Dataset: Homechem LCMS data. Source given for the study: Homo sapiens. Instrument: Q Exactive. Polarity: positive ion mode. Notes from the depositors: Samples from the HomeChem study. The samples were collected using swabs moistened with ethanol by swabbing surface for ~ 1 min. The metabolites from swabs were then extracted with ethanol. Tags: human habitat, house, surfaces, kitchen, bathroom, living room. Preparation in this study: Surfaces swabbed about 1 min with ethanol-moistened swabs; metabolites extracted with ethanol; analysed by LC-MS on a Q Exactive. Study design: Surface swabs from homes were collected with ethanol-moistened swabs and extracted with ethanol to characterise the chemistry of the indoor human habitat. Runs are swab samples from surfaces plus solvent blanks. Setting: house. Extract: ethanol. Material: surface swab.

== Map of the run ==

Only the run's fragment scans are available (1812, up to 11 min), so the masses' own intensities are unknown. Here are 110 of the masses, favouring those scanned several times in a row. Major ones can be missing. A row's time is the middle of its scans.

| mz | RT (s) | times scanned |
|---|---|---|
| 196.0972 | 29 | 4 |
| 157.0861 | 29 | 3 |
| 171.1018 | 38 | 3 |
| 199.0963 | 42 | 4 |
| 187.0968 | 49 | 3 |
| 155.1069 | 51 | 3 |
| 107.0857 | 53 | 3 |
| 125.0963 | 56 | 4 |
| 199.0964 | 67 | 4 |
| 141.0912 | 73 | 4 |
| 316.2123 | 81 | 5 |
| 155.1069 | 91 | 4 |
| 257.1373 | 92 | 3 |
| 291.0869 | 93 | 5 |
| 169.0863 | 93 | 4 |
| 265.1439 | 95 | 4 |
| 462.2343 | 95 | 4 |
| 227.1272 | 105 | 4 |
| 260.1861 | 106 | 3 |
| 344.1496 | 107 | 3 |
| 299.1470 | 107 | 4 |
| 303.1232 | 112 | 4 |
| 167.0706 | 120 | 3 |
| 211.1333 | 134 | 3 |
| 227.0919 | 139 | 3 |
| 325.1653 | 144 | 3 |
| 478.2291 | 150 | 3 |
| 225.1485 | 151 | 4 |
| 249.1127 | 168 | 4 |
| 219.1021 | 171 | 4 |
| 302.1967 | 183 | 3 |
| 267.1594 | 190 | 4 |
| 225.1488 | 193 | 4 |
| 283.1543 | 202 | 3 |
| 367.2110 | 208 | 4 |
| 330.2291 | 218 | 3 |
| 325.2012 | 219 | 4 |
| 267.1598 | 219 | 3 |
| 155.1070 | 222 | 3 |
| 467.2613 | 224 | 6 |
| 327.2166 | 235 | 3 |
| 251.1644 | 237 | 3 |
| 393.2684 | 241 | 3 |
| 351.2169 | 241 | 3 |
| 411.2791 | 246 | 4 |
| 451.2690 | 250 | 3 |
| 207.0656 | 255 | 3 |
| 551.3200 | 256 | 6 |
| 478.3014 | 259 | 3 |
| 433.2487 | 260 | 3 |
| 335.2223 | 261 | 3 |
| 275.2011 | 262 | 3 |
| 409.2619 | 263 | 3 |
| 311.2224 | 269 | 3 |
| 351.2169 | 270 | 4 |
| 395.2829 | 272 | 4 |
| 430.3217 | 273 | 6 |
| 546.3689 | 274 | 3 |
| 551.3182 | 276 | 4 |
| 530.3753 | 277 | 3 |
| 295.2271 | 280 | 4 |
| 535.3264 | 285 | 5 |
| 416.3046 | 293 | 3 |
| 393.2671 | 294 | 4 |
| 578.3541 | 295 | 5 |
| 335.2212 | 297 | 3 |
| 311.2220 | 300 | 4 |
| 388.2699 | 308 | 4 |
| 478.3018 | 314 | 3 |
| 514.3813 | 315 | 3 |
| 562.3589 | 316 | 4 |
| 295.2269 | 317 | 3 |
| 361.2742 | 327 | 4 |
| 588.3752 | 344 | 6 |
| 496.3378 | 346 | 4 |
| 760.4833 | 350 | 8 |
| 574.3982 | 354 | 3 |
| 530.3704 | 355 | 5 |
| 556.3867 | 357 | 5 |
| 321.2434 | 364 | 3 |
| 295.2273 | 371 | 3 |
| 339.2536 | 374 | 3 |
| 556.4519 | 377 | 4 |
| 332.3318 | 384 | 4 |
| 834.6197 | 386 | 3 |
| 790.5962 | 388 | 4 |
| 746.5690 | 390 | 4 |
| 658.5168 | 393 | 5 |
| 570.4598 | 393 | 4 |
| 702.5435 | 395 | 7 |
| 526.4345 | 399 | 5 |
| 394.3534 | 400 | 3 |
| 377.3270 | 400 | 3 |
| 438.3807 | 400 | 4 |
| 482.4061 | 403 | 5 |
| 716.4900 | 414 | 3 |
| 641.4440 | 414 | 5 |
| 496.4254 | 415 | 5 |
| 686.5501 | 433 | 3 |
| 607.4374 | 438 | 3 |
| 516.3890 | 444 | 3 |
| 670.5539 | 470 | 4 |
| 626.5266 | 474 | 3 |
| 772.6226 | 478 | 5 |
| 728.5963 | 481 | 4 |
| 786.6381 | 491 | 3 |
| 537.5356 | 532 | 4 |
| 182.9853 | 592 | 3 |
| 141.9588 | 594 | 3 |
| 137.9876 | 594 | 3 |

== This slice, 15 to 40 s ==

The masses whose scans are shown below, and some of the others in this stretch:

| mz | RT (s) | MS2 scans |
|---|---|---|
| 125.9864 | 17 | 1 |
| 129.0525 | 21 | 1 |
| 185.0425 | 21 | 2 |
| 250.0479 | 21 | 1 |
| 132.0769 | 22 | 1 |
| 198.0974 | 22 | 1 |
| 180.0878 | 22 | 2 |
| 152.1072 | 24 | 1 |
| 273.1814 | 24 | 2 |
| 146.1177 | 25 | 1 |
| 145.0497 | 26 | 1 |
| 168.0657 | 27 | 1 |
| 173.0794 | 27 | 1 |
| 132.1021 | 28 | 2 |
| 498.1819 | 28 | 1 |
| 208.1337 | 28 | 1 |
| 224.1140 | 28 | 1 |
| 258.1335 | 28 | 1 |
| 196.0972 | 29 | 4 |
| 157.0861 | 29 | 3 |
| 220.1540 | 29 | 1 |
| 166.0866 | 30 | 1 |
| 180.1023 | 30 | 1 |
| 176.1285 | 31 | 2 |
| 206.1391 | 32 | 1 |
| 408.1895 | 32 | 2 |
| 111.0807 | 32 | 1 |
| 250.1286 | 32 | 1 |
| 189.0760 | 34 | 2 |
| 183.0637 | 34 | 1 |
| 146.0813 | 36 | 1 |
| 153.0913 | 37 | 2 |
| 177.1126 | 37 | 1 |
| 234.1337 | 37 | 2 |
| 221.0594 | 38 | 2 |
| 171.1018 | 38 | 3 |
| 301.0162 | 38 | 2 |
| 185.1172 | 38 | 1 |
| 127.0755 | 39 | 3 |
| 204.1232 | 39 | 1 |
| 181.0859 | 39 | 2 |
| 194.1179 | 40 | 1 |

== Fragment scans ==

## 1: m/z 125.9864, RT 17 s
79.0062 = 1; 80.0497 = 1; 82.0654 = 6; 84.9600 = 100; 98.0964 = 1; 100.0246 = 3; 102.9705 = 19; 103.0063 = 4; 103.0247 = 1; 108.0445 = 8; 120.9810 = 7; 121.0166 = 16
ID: Likely inorganic or metal-containing ion. Confidence 0.80.

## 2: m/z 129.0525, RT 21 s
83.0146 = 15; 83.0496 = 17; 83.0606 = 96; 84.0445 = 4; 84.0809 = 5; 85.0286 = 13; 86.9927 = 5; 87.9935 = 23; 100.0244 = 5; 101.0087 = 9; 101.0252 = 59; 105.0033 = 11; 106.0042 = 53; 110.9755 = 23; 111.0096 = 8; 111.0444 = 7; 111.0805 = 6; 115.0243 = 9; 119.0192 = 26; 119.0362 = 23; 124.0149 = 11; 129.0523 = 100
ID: Small ions: 85.0286 C4H5O2+, 83.0606 C4H7N2+.

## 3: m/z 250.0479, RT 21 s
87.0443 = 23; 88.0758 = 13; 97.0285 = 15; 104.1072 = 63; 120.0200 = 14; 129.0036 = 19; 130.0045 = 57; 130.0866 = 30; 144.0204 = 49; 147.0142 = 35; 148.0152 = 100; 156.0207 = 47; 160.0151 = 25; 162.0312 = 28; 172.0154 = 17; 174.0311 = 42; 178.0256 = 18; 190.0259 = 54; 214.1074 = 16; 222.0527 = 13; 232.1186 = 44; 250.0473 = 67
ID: Neutral losses: CO to 222.0527, C2H4O2 to 190.0259. Small ions: 130.0866 C6H12NO2+, 97.0285 C5H5O2+, 88.0758 C4H10NO+, 87.0443 C4H7O2+.

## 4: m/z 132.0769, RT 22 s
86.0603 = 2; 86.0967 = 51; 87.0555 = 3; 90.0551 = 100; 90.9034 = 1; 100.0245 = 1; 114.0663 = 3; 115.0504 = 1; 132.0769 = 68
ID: [M+H]+ of C4H9N3O2, probably Creatine, CN(CC(=O)O)C(=N)N. Confidence 0.88. Likely class: Carboxylic acids and derivatives.
Peak assignments: m/z 132.0769 C4H10N3O2+ precursor | m/z 90.0551 C3H8NO2+ (CH2N2 lost)
Structure candidates for C4H9N3O2 [M+H]+, most likely first: Creatine, CN(CC(=O)O)C(=N)N 0.88 | none of these 0.12

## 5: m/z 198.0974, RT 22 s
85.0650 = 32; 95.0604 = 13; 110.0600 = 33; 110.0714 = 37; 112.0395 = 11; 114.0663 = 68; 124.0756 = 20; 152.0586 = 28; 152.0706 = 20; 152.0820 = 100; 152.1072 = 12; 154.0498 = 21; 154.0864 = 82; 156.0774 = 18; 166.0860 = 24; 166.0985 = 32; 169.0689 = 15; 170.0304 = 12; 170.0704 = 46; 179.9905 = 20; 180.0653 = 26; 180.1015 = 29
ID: Tentative composition C6H16NO6+. A better scan would help confirm this.

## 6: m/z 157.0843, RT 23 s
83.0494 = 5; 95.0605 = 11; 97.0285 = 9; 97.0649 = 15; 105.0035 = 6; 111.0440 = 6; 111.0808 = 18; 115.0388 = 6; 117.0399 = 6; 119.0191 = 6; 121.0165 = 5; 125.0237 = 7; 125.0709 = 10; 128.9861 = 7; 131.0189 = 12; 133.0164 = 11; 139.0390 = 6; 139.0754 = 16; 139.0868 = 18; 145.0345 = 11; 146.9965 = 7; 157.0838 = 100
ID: Small ions: 125.0709 C6H9N2O+, 115.0388 C5H7O3+, 111.0808 C7H11O+, 111.0440 C6H7O2+, 97.0649 C6H9O+, 97.0285 C5H5O2+, 95.0605 C5H7N2+, 83.0494 C5H7O+.

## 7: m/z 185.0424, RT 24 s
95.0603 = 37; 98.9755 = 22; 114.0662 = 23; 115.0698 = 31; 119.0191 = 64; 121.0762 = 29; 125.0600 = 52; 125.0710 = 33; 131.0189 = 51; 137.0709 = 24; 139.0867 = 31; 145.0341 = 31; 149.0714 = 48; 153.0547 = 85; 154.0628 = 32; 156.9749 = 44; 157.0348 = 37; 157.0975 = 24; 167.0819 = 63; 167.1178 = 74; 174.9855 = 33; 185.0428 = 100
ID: Composition C6H10NaO5+; not identified further. This ion alone may not settle the call.

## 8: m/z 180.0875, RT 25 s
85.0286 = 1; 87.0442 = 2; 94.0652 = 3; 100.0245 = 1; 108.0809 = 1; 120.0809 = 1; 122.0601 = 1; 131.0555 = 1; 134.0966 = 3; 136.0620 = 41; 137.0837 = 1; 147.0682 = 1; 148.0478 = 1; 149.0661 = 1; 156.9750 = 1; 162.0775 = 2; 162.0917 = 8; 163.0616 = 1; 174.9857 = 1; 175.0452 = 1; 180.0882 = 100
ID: Tentative composition C7H10N5O+. Confidence 0.61.
Peak assignments: m/z 180.0882 C7H10N5O+ precursor | m/z 162.0775 C7H8N5+ (H2O lost) | m/z 136.0620 C5H6N5+ (C2H4O lost)
Structure candidates for C7H9N5O [M+H]+, most likely first: 2-(6-aminopurin-9-yl)ethanol, Nc1ncnc2c1ncn2CCO 0.29 | 2-(6-imino-7H-purin-1-yl)ethanol, N=c1c2[nH]cnc2ncn1CCO 0.11 | none of these 0.60

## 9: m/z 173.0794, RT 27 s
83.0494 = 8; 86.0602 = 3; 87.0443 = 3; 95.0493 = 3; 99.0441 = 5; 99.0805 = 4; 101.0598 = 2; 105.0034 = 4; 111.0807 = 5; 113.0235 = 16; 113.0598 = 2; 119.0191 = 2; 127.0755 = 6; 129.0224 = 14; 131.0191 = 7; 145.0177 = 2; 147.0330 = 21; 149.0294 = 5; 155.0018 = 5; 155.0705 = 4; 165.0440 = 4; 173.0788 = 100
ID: Small ions: 155.0705 C8H11O3+, 127.0755 C7H11O2+, 113.0598 C6H9O2+, 113.0235 C5H5O3+, 111.0807 C7H11O+, 101.0598 C5H9O2+, 99.0805 C6H11O+, 99.0441 C5H7O2+, 95.0493 C6H7O+, 87.0443 C4H7O2+, 83.0494 C5H7O+.

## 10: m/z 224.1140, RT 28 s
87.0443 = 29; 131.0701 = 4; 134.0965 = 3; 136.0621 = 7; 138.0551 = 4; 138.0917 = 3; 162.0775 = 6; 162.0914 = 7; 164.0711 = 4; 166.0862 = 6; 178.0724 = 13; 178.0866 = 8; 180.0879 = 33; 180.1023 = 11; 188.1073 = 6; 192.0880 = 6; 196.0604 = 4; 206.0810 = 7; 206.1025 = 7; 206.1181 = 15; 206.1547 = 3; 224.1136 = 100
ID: Tentative composition C9H14N5O2+. A better scan would help confirm this. Confidence 0.72.
Peak assignments: m/z 224.1136 C9H14N5O2+ precursor | m/z 206.0810 C9H10N4O2+• | m/z 192.0880 C8H10N5O+ (CH4O lost) | m/z 180.0879 C7H10N5O+ (C2H4O lost) | m/z 178.0724 C7H8N5O+ (C2H6O lost) | m/z 162.0775 C7H8N5+ (C2H6O2 lost) | m/z 138.0551 C7H8NO2+ (C2H6N4 lost) | m/z 136.0621 C5H6N5+ (C4H8O2 lost) | m/z 87.0443 C4H7O2+

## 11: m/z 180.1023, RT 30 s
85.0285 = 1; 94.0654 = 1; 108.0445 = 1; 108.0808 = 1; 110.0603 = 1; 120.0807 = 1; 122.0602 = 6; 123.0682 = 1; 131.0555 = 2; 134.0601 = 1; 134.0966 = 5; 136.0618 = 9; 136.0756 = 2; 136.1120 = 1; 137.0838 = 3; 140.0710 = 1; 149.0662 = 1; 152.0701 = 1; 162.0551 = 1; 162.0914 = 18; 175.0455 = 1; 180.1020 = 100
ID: C10H14NO2+; most likely C10H13NO2 as [M+H]+. No structure assigned. Confidence 0.76.
Peak assignments: m/z 180.1020 C10H14NO2+ precursor | m/z 162.0914 C10H12NO+ (H2O lost) | m/z 152.0701 C8H10NO2+ (C2H4 lost) | m/z 140.0710 C7H10NO2+ (C3H4 lost) | m/z 137.0838 C8H11NO+• | m/z 136.0756 C8H10NO+ (C2H4O lost) | m/z 134.0966 C9H12N+ (CH2O2 lost) | m/z 122.0602 C7H8NO+ (C3H6O lost) | m/z 120.0807 C8H10N+ (C2H4O2 lost) | m/z 110.0603 C6H8NO+ (C4H6O lost) | m/z 108.0445 C6H6NO+ (C4H8O lost) | m/z 94.0654 C6H8N+ (C4H6O2 lost)
Structure candidates for C10H13NO2 [M+H]+, most likely first: Maltoxazine, O=C1CCC2=C1N1CCCC1OC2 0.06 | CC(O)=C1CC(=O)C2=C1CCCN2 0.04 | none of these 0.90

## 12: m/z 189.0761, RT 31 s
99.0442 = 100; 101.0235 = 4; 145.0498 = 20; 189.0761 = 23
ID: Tentative composition C8H13O5+. Confidence 0.76.
Peak assignments: m/z 189.0761 C8H13O5+ precursor | m/z 145.0498 C6H9O4+ (C2H4O lost) | m/z 99.0442 C5H7O2+ (C3H6O3 lost)

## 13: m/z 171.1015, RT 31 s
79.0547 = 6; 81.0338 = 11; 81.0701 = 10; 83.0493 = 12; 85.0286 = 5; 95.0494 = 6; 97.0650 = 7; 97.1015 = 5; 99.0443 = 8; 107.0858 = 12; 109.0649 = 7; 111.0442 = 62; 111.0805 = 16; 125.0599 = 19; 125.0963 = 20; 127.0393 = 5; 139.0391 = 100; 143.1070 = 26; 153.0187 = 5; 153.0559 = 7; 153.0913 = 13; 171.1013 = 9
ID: C9H15O3+; most likely C9H14O3 as [M+H]+. No structure assigned. Confidence 0.81.
Peak assignments: m/z 171.1013 C9H15O3+ precursor | m/z 153.0913 C9H13O2+ (H2O lost) | m/z 143.1070 C8H15O2+ (CO lost) | m/z 127.0393 C6H7O3+ (C3H8 lost) | m/z 125.0599 C7H9O2+ (C2H6O lost) | m/z 111.0805 C7H11O+ (C2H4O2 lost) | m/z 111.0442 C6H7O2+ (C3H8O lost) | m/z 109.0649 C7H9O+ (C2H6O2 lost) | m/z 107.0858 C8H11+ (CH2O2 + H2O lost) | m/z 99.0443 C5H7O2+ (C4H8O lost) | m/z 97.1015 C7H13+ (C2H2O3 lost) | m/z 97.0650 C6H9O+ (C3H6O2 lost) | m/z 95.0494 C6H7O+ (C3H8O2 lost) | m/z 85.0286 C4H5O2+ (C5H10O lost) | m/z 83.0493 C5H7O+ (C4H8O2 lost) | m/z 81.0701 C6H9+ (C3H6O3 lost) | m/z 81.0338 C5H5O+ (C4H10O2 lost) | m/z 79.0547 C6H7+ (C3H8O3 lost)

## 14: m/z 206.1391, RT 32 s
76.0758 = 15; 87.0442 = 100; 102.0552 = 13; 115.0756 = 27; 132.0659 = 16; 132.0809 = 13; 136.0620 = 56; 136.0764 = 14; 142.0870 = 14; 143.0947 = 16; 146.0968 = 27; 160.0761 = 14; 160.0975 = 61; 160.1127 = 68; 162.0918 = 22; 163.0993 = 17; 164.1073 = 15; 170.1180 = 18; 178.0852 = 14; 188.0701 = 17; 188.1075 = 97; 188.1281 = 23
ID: Tentative composition C9H20NO4+.

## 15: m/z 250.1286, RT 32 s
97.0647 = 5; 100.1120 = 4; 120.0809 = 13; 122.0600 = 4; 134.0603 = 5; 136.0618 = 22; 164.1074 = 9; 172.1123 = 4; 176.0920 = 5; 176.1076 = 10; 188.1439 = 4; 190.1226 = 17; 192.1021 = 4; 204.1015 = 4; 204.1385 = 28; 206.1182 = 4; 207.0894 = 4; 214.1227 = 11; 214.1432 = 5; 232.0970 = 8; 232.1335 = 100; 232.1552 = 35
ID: Tentative composition C10H20NO6+. A better scan would help confirm this.

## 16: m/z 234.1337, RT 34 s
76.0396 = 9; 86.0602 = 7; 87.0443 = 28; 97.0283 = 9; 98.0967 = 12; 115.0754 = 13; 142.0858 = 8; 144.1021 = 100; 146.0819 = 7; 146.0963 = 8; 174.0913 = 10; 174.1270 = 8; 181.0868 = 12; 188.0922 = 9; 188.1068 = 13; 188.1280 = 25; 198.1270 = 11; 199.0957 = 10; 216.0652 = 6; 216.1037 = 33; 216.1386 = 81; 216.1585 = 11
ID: C10H20NO5+; most likely C10H19NO5 as [M+H]+. No structure assigned. A better scan would help confirm this. Confidence 0.78.
Peak assignments: m/z 188.1280 C9H18NO3+ (CH2O2 lost) | m/z 188.0922 C8H14NO4+ (C2H6O lost) | m/z 181.0868 C10H13O3+ (2 H2O + NH3 lost) | m/z 146.0819 C6H12NO3+ (C4H8O2 lost) | m/z 144.1021 C7H14NO2+ (C3H6O3 lost) | m/z 142.0858 C7H12NO2+ (C3H8O3 lost) | m/z 115.0754 C6H11O2+ | m/z 98.0967 C6H12N+ | m/z 97.0283 C5H5O2+ | m/z 87.0443 C4H7O2+ | m/z 86.0602 C4H8NO+ | m/z 76.0396 C2H6NO2+
Structure candidates for C10H19NO5 [M+H]+, most likely first: Hopantenic acid, CC(C)(CO)C(O)C(=O)NCCCC(=O)O 0.09 | CC(O)C(NC(=O)CCCCCO)C(=O)O (in silico) 0.05 | none of these 0.86

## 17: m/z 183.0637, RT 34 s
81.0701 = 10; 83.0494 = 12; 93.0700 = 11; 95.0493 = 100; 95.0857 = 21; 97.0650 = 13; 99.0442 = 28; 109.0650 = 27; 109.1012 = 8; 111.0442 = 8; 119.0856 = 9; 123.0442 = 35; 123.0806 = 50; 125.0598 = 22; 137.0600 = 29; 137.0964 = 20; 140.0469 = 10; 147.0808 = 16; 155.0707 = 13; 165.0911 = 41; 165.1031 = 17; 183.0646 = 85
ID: Small ions: 155.0707 C8H11O3+, 125.0598 C7H9O2+, 123.0442 C7H7O2+, 111.0442 C6H7O2+, 109.0650 C7H9O+, 99.0442 C5H7O2+, 97.0650 C6H9O+, 95.0857 C7H11+, 95.0493 C6H7O+, 93.0700 C7H9+, 83.0494 C5H7O+, 81.0701 C6H9+.

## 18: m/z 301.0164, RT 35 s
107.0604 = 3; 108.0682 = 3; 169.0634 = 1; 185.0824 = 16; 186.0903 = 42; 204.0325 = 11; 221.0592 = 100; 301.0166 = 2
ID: Neutral losses: SO3 to 221.0592. Candidate ion formulas, none certain: C10H10ClN4O3S+, score 0.41.

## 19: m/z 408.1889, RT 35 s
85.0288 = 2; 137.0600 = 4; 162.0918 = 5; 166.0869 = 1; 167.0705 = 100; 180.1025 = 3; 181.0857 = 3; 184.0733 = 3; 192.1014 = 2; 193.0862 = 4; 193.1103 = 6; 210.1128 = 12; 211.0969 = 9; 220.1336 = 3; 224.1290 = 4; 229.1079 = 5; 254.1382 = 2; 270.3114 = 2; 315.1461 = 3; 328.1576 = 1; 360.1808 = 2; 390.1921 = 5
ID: Tentative composition C17H30NO10+. Confidence 0.62.
Peak assignments: m/z 229.1079 C11H17O5+ | m/z 211.0969 C11H15O4+ | m/z 210.1128 C11H16NO3+ | m/z 193.0862 C11H13O3+ | m/z 167.0705 C9H11O3+ | m/z 162.0918 C10H12NO+ | m/z 137.0600 C8H9O2+
Structure candidates for C17H26O10 [M+NH4]+, most likely first: COc1cc(CC(O)CO)cc(OC)c1OC1OC(CO)C(O)C(O)C1O 0.21 | none of these 0.79

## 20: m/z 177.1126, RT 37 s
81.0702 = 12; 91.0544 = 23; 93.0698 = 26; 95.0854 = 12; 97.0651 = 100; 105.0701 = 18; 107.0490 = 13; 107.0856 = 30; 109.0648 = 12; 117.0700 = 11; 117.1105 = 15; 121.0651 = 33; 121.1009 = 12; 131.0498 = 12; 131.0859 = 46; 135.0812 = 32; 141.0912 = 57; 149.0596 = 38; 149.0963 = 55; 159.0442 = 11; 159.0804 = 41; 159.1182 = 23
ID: Neutral losses: 2 H2O to 141.0912.

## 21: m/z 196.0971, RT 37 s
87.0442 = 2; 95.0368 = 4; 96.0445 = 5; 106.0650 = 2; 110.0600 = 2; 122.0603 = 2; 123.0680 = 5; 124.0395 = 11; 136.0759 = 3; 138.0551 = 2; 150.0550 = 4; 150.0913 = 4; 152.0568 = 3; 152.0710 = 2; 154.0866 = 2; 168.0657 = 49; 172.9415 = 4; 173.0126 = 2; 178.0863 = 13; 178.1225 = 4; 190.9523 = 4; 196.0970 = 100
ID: Composition C10H14NO3+; not identified further. A better scan would help confirm this. Confidence 0.97.
Peak assignments: m/z 196.0970 C10H14NO3+ precursor | m/z 178.0863 C10H12NO2+ (H2O lost) | m/z 168.0657 C8H10NO3+ (C2H4 lost) | m/z 154.0866 C8H12NO2+ (C2H2O lost) | m/z 152.0710 C8H10NO2+ (C2H4O lost) | m/z 150.0913 C9H12NO+ (CH2O2 lost) | m/z 150.0550 C8H8NO2+ (C2H6O lost) | m/z 136.0759 C8H10NO+ (C2H4O2 lost) | m/z 124.0395 C6H6NO2+ (C4H8O lost) | m/z 110.0600 C6H8NO+ (C4H6O2 lost) | m/z 96.0445 C5H6NO+

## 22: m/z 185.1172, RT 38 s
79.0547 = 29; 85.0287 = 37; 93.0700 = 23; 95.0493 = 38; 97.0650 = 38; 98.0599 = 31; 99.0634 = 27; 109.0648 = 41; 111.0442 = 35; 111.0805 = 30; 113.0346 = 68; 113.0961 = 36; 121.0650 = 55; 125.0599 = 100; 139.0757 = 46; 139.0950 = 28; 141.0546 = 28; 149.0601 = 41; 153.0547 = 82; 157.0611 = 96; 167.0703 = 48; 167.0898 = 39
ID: C10H17O3+; most likely C10H16O3 as [M+H]+. No structure assigned. Confidence 0.90.
Peak assignments: m/z 141.0546 C7H9O3+ (C3H8 lost) | m/z 139.0757 C8H11O2+ (C2H6O lost) | m/z 125.0599 C7H9O2+ (C3H8O lost) | m/z 121.0650 C8H9O+ | m/z 113.0961 C7H13O+ (C3H4O2 lost) | m/z 111.0805 C7H11O+ (C3H6O2 lost) | m/z 111.0442 C6H7O2+ (C4H10O lost) | m/z 109.0648 C7H9O+ (C3H8O2 lost) | m/z 97.0650 C6H9O+ (C4H8O2 lost) | m/z 95.0493 C6H7O+ (C4H10O2 lost) | m/z 93.0700 C7H9+ (C3H8O3 lost) | m/z 85.0287 C4H5O2+ | m/z 79.0547 C6H7+

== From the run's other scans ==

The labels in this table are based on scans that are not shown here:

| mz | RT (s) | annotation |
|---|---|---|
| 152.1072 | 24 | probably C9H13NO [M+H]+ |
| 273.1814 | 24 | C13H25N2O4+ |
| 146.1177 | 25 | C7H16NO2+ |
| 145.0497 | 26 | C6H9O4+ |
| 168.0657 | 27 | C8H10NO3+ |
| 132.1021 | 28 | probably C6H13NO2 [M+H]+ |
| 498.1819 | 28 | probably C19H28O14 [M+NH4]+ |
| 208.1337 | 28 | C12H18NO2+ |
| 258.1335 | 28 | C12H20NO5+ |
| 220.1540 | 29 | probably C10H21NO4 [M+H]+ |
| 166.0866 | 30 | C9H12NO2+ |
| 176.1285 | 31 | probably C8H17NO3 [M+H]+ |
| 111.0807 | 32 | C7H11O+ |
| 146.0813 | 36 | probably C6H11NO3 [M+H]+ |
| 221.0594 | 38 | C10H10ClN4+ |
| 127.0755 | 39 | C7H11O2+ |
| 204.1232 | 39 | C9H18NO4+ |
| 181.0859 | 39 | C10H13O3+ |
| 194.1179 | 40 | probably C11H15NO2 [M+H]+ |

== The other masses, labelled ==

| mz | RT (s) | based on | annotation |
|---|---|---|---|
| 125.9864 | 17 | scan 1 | probably an inorganic or metal-containing ion |
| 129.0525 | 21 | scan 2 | unknown |
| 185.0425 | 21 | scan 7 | probably C6H10NaO5+ |
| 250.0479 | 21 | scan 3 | unknown |
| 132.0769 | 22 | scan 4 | likely Creatine, C4H9N3O2 [M+H]+ |
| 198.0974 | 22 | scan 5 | tentatively C6H16NO6+ |
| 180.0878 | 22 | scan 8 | tentatively C7H10N5O+ |
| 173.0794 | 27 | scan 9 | unknown |
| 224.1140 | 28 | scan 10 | tentatively C9H14N5O2+ |
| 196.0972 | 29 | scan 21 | probably C10H14NO3+ |
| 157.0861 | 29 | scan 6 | unknown |
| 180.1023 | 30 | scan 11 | probably C10H13NO2 [M+H]+ |
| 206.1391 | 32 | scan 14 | tentatively C9H20NO4+ |
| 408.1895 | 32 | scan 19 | tentatively C17H30NO10+ |
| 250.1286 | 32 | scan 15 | tentatively C10H20NO6+ |
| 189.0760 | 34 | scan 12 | tentatively C8H13O5+ |
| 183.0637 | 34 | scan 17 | unknown |
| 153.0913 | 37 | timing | probably [M+H-H2O]+ of the molecule that gives 171.1018 (C9H14O3) |
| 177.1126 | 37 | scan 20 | unknown |
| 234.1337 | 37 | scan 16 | probably C10H19NO5 [M+H]+ |
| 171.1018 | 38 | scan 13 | probably C9H14O3 [M+H]+ |
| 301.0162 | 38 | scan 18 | unknown |
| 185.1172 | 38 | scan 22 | probably C10H16O3 [M+H]+ |

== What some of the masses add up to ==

- At 38 s, 2 masses probably come from one molecule, C9H14O3: 171.1018 [M+H]+ and 153.0913 [M+H-H2O]+.